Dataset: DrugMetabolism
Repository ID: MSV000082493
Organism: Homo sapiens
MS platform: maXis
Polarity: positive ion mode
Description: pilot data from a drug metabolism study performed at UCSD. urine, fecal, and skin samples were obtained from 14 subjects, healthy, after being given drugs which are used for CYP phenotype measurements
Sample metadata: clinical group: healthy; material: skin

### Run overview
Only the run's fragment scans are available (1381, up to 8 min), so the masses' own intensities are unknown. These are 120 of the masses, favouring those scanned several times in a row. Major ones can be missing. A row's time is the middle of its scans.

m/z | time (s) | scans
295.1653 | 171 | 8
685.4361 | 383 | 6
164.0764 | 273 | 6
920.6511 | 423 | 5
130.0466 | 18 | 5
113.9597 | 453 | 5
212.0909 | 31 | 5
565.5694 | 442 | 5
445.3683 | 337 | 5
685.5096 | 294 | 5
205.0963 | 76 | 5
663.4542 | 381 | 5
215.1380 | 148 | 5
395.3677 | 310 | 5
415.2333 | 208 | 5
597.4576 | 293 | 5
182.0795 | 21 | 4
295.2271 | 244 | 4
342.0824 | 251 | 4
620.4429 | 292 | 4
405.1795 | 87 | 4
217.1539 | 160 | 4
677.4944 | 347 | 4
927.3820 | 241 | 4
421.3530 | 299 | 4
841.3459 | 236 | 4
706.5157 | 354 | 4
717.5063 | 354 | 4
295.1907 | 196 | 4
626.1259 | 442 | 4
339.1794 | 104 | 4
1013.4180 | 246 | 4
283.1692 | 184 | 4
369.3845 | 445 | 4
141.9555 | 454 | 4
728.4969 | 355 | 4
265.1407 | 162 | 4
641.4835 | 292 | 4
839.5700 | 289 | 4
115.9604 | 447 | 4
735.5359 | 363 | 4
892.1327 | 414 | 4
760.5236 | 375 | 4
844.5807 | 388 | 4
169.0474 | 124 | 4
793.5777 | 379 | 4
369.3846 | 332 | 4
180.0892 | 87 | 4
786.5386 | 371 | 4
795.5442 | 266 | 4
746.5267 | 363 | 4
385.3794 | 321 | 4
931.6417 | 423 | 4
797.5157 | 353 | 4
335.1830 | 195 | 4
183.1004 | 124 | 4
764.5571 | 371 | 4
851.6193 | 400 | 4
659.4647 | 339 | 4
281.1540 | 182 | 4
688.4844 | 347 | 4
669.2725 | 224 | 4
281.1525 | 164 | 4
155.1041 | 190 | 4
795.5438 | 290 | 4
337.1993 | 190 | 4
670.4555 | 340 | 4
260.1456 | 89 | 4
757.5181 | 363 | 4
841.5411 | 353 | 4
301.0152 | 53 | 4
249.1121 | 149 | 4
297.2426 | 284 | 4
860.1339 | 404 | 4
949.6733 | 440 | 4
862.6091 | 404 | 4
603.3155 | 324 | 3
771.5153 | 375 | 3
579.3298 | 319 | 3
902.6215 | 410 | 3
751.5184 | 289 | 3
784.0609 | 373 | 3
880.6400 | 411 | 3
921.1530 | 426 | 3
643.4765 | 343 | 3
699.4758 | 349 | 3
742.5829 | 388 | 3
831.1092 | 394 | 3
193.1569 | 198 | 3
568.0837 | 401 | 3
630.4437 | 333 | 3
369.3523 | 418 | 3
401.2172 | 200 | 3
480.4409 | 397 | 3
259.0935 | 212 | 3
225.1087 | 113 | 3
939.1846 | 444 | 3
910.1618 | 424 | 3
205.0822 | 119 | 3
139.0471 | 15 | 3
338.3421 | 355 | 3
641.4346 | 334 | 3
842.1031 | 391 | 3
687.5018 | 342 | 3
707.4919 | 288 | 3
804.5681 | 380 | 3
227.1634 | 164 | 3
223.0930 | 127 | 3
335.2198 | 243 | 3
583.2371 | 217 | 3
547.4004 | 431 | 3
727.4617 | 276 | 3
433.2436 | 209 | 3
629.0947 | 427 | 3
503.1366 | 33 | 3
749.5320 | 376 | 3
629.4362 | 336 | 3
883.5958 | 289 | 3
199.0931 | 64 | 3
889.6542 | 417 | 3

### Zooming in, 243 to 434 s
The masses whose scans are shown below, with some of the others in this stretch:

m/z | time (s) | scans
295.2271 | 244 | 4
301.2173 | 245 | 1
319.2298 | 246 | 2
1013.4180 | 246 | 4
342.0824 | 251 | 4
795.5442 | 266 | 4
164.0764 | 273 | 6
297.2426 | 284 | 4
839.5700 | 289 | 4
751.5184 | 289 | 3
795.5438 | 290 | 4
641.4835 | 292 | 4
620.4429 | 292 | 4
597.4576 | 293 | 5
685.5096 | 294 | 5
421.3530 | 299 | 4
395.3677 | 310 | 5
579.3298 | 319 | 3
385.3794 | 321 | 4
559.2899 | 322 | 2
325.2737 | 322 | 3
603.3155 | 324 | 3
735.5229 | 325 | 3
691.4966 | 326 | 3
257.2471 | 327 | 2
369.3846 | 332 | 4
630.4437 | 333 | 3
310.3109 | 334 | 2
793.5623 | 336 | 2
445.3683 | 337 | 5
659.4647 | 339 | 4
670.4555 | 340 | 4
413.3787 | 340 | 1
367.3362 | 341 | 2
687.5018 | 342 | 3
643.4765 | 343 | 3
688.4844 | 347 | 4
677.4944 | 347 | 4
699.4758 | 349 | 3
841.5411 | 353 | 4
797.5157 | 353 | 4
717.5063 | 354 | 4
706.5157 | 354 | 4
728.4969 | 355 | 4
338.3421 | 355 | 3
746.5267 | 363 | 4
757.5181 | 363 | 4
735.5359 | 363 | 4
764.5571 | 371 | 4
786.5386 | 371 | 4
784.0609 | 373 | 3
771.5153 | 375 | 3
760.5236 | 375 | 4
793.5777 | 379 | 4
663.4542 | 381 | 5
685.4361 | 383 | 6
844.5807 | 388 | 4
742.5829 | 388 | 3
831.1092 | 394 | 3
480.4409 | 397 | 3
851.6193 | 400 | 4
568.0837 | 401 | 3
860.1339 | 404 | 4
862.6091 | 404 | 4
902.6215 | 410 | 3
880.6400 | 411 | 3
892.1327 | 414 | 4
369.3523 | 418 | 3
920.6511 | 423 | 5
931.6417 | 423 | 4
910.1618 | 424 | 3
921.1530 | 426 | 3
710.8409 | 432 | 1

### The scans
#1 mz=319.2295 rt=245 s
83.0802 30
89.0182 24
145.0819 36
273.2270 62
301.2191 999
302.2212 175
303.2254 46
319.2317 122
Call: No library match. Ranked ion formulas (unconfirmed): C17H35O3S+ 0.25. Neutral losses: H2O to 301.2191.

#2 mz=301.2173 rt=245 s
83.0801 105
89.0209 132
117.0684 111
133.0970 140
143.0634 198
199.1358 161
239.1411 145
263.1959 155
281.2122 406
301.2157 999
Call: Ion formula probably C20H29O2+. This scan alone may not settle the call. Much of the strong signal is not assigned to this ion.

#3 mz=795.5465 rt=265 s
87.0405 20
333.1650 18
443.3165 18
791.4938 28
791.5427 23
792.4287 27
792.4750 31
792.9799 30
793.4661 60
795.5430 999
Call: Ion formula probably C39H80NaO14+. Another ion of the same compound would help confirm this.

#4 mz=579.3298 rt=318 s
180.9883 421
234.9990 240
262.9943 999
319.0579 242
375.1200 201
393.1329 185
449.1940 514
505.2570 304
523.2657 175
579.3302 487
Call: Ion formula probably C28H52O10P+.
Assigned peaks:
579.3302 precursor
523.2657 C24H44O10P+ (loss of C4H8)
505.2570 C24H42O9P+ (loss of C4H10O)
449.1940 C20H34O9P+ (loss of C8H18O)
393.1329 C16H26O9P+ (loss of C12H26O)
180.9883 C4H6O6P+

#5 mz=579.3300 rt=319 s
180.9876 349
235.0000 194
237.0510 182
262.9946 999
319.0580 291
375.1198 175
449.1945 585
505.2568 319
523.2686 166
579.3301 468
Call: Ion formula probably C28H52O10P+.
Assigned peaks:
579.3301 precursor
523.2686 C24H44O10P+ (loss of C4H8)
505.2568 C24H42O9P+ (loss of C4H10O)
449.1945 C20H34O9P+ (loss of C8H18O)
237.0510 C8H14O6P+
180.9876 C4H6O6P+

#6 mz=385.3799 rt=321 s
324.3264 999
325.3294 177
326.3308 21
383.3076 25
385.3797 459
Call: C23H49N2O2+; most likely C23H48N2O2 as [M+H]+. No structure assigned.
Chance of each structure for C23H48N2O2 [M+H]+:
N,N-dimethyl-3-(octadecanoylamino)propan-1-amine oxide, CCCCCCCCCCCCCCCCCC(=O)NCCC[N+](C)(C)[O-]: 0.49
none of these: 0.51
Assigned peaks:
385.3797 precursor
324.3264 C21H42NO+ (loss of C2H7NO)

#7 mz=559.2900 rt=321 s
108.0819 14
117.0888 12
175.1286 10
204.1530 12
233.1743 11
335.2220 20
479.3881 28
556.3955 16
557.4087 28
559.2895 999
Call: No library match. No formula scored well. Fragments with one fitting formula: 108.0819 C7H10N+.

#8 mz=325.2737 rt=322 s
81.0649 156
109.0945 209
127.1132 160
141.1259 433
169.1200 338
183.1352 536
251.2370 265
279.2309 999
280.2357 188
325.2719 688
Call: C20H37O3+; most likely C20H36O3 as [M+H]+. No structure assigned.
Assigned peaks:
325.2719 precursor
279.2309 C18H31O2+ (loss of C2H6O)
251.2370 C17H31O+ (loss of C3H6O2)
183.1352 C11H19O2+ (loss of C9H18O)
169.1200 C10H17O2+ (loss of C10H20O)
141.1259 C9H17O+ (loss of C11H20O2)

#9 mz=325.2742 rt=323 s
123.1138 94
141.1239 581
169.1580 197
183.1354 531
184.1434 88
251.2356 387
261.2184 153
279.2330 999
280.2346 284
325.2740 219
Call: A weak lead: FA 18:2;O ethyl ester, C20H36O3, [M+H]+.
Assigned peaks:
325.2740 precursor
279.2330 C18H31O2+ (loss of C2H6O)
261.2184 C18H29O+
251.2356 C17H31O+ (loss of C3H6O2)
183.1354 C11H19O2+ (loss of C9H18O)
169.1580 C11H21O+ (loss of C9H16O2)

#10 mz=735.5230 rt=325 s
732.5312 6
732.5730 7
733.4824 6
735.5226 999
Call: Ion formula probably C37H76NaO12+. Another ion of the same compound would help confirm this.

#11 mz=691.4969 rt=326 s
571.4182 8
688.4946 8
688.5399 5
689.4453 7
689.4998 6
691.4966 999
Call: Ion formula probably C35H72NaO11+. Another ion of the same compound would help confirm this.

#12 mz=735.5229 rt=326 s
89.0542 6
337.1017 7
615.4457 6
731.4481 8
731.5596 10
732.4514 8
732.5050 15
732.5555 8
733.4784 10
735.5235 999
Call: Ion formula probably C37H76NaO12+. Another ion of the same compound would help confirm this.

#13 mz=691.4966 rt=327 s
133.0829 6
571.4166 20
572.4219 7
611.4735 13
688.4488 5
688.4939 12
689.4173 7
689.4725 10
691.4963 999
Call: Ion formula probably C35H72NaO11+. Another ion of the same compound would help confirm this.

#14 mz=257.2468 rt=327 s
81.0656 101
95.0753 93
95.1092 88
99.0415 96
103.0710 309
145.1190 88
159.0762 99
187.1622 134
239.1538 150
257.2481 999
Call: Ion formula C16H33O2+; adduct and structure open. This scan alone may not settle the call.

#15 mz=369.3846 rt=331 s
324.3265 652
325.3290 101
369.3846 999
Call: [M+H]+ of C23H48N2O; a weak lead is Stearamidopropyl dimethylamine, CCCCCCCCCCCCCCCCCC(=O)NCCCN(C)C or something close to it. Likely class: Fatty Acyls.
Chance of each structure for C23H48N2O [M+H]+:
Stearamidopropyl dimethylamine, CCCCCCCCCCCCCCCCCC(=O)NCCCN(C)C: 0.48
none of these: 0.52
Assigned peaks:
369.3846 precursor
324.3265 C21H42NO+ (loss of C2H7N)

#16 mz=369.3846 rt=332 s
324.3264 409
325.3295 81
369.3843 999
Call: [M+H]+ of C23H48N2O; a weak lead is Stearamidopropyl dimethylamine, CCCCCCCCCCCCCCCCCC(=O)NCCCN(C)C or something close to it.
Chance of each structure for C23H48N2O [M+H]+:
Stearamidopropyl dimethylamine, CCCCCCCCCCCCCCCCCC(=O)NCCCN(C)C: 0.48
none of these: 0.52
Assigned peaks:
369.3843 precursor
324.3264 C21H42NO+ (loss of C2H7N)

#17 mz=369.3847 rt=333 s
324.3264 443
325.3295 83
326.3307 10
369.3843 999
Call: [M+H]+ of C23H48N2O; a weak lead is Stearamidopropyl dimethylamine, CCCCCCCCCCCCCCCCCC(=O)NCCCN(C)C or something close to it.
Chance of each structure for C23H48N2O [M+H]+:
Stearamidopropyl dimethylamine, CCCCCCCCCCCCCCCCCC(=O)NCCCN(C)C: 0.48
none of these: 0.52
Assigned peaks:
369.3843 precursor
324.3264 C21H42NO+ (loss of C2H7N)

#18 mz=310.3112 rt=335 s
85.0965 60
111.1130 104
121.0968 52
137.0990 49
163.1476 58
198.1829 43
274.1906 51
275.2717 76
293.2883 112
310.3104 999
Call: Ion formula C20H40NO+; adduct and structure open. This scan alone may not settle the call.

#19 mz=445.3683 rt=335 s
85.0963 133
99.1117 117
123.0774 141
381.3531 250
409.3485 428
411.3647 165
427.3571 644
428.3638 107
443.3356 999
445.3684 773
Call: Ion formula probably C29H49O3+.

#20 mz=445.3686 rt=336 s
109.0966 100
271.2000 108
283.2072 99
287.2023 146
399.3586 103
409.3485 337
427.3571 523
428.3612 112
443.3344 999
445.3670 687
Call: Ion formula probably C29H49O3+.

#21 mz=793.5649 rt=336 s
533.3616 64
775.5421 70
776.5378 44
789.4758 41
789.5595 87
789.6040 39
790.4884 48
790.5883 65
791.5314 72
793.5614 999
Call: Ion formula C40H82NaO13+; adduct and structure open. Another ion of the same compound would help confirm this.

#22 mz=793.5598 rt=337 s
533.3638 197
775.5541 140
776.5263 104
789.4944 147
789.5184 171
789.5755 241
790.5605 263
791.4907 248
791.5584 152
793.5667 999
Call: Ion formula probably C40H82NaO13+. Another ion of the same compound would help confirm this.

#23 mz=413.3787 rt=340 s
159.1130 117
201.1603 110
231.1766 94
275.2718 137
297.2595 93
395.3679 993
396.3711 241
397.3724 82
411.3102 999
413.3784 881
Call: Ion formula probably C29H49O+.

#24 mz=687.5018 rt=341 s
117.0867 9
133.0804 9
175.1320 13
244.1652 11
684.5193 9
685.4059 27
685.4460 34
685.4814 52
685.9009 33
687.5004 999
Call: Ion formula probably C36H72NaO10+. Another ion of the same compound would help confirm this.

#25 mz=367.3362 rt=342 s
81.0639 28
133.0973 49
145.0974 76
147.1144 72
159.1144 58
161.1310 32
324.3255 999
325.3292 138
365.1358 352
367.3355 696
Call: Ion formula probably C27H43+. This scan alone may not settle the call. Much of the strong signal is not assigned to this ion.

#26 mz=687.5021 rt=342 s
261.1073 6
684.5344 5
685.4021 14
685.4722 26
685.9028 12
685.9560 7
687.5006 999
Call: Ion formula probably C36H72NaO10+. Another ion of the same compound would help confirm this.

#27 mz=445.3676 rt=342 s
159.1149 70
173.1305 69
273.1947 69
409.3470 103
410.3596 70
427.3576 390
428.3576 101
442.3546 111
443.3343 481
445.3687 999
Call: Ion formula probably C29H49O3+.

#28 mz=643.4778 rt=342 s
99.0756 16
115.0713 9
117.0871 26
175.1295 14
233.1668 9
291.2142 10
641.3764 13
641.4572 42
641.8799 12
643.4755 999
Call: Ion formula probably C36H67O9+. This scan alone may not settle the call.

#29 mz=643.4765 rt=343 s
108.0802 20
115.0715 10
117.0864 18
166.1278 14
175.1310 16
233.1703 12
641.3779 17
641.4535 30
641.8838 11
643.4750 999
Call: Ion formula C36H67O9+; adduct and structure open. This scan alone may not settle the call.

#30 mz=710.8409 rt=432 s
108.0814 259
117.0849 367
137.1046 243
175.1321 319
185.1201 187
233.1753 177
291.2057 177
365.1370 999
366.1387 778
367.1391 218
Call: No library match. No formula scored well. Fragments with one fitting formula: 108.0814 C7H10N+.

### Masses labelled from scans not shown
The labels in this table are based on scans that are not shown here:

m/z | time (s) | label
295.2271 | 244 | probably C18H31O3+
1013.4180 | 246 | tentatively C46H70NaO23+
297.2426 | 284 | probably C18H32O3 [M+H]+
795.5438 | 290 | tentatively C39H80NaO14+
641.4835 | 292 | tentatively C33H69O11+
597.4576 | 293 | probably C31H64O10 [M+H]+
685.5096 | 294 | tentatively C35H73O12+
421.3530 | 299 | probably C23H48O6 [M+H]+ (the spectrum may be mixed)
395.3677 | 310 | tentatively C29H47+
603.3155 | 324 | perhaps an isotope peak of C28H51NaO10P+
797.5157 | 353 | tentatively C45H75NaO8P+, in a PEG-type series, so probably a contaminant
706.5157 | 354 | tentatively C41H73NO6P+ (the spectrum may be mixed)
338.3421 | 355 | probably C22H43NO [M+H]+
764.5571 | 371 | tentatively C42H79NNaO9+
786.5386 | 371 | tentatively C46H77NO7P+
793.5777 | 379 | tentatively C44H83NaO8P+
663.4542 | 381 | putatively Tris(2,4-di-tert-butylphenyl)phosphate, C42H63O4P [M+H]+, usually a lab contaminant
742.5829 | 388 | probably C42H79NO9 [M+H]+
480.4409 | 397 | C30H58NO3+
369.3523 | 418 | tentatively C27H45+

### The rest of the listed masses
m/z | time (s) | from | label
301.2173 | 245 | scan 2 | tentatively C20H29O2+ (the spectrum may be mixed)
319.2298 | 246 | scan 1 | unknown
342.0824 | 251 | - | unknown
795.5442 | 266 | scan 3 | tentatively C39H80NaO14+
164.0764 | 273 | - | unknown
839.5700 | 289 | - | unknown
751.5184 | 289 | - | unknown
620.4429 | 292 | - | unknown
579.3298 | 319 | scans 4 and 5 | tentatively C28H52O10P+
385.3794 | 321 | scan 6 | probably C23H48N2O2 [M+H]+
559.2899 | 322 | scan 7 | unknown
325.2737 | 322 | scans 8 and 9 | tentatively FA 18:2;O ethyl ester, C20H36O3 [M+H]+
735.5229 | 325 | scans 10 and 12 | tentatively C37H76NaO12+
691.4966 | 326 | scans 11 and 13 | tentatively C35H72NaO11+
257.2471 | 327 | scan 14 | probably C16H33O2+
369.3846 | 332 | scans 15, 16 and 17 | tentatively Stearamidopropyl dimethylamine or an isomer, C23H48N2O [M+H]+, usually a lab contaminant
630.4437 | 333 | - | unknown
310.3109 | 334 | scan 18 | probably C20H40NO+
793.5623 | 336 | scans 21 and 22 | probably C40H82NaO13+
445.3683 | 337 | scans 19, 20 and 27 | tentatively C29H49O3+
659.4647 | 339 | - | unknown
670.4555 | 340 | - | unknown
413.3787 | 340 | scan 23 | tentatively C29H49O+
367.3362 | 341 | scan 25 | tentatively C27H43+ (the spectrum may be mixed)
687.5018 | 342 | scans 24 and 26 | tentatively C36H72NaO10+, in a PEG-type series, so probably a contaminant
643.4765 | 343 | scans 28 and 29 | tentatively C36H67O9+, in a PEG-type series, so probably a contaminant
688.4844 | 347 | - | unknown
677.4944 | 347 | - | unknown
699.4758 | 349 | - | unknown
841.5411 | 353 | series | likely an ethoxylated polymer, in a series 44.026 Da apart in neutral mass
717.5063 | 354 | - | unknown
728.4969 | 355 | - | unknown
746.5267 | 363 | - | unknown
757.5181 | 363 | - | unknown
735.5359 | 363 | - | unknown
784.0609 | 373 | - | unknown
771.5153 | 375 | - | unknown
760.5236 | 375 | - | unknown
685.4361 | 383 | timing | probably [M+Na]+ of the molecule that gives 663.4542 (putatively Tris(2,4-di-tert-butylphenyl)phosphate), usually a lab contaminant
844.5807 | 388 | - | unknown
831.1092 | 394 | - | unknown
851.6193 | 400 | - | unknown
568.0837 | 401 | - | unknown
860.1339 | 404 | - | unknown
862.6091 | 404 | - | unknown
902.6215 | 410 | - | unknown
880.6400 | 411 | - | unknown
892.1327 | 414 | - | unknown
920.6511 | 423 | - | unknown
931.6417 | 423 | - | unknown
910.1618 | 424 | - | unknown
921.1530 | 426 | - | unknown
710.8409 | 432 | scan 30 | unknown

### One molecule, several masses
- At 381 s, 2 masses probably come from one molecule, putatively Tris(2,4-di-tert-butylphenyl)phosphate (C42H63O4P), usually a lab contaminant: 663.4542 [M+H]+ and 685.4361 [M+Na]+.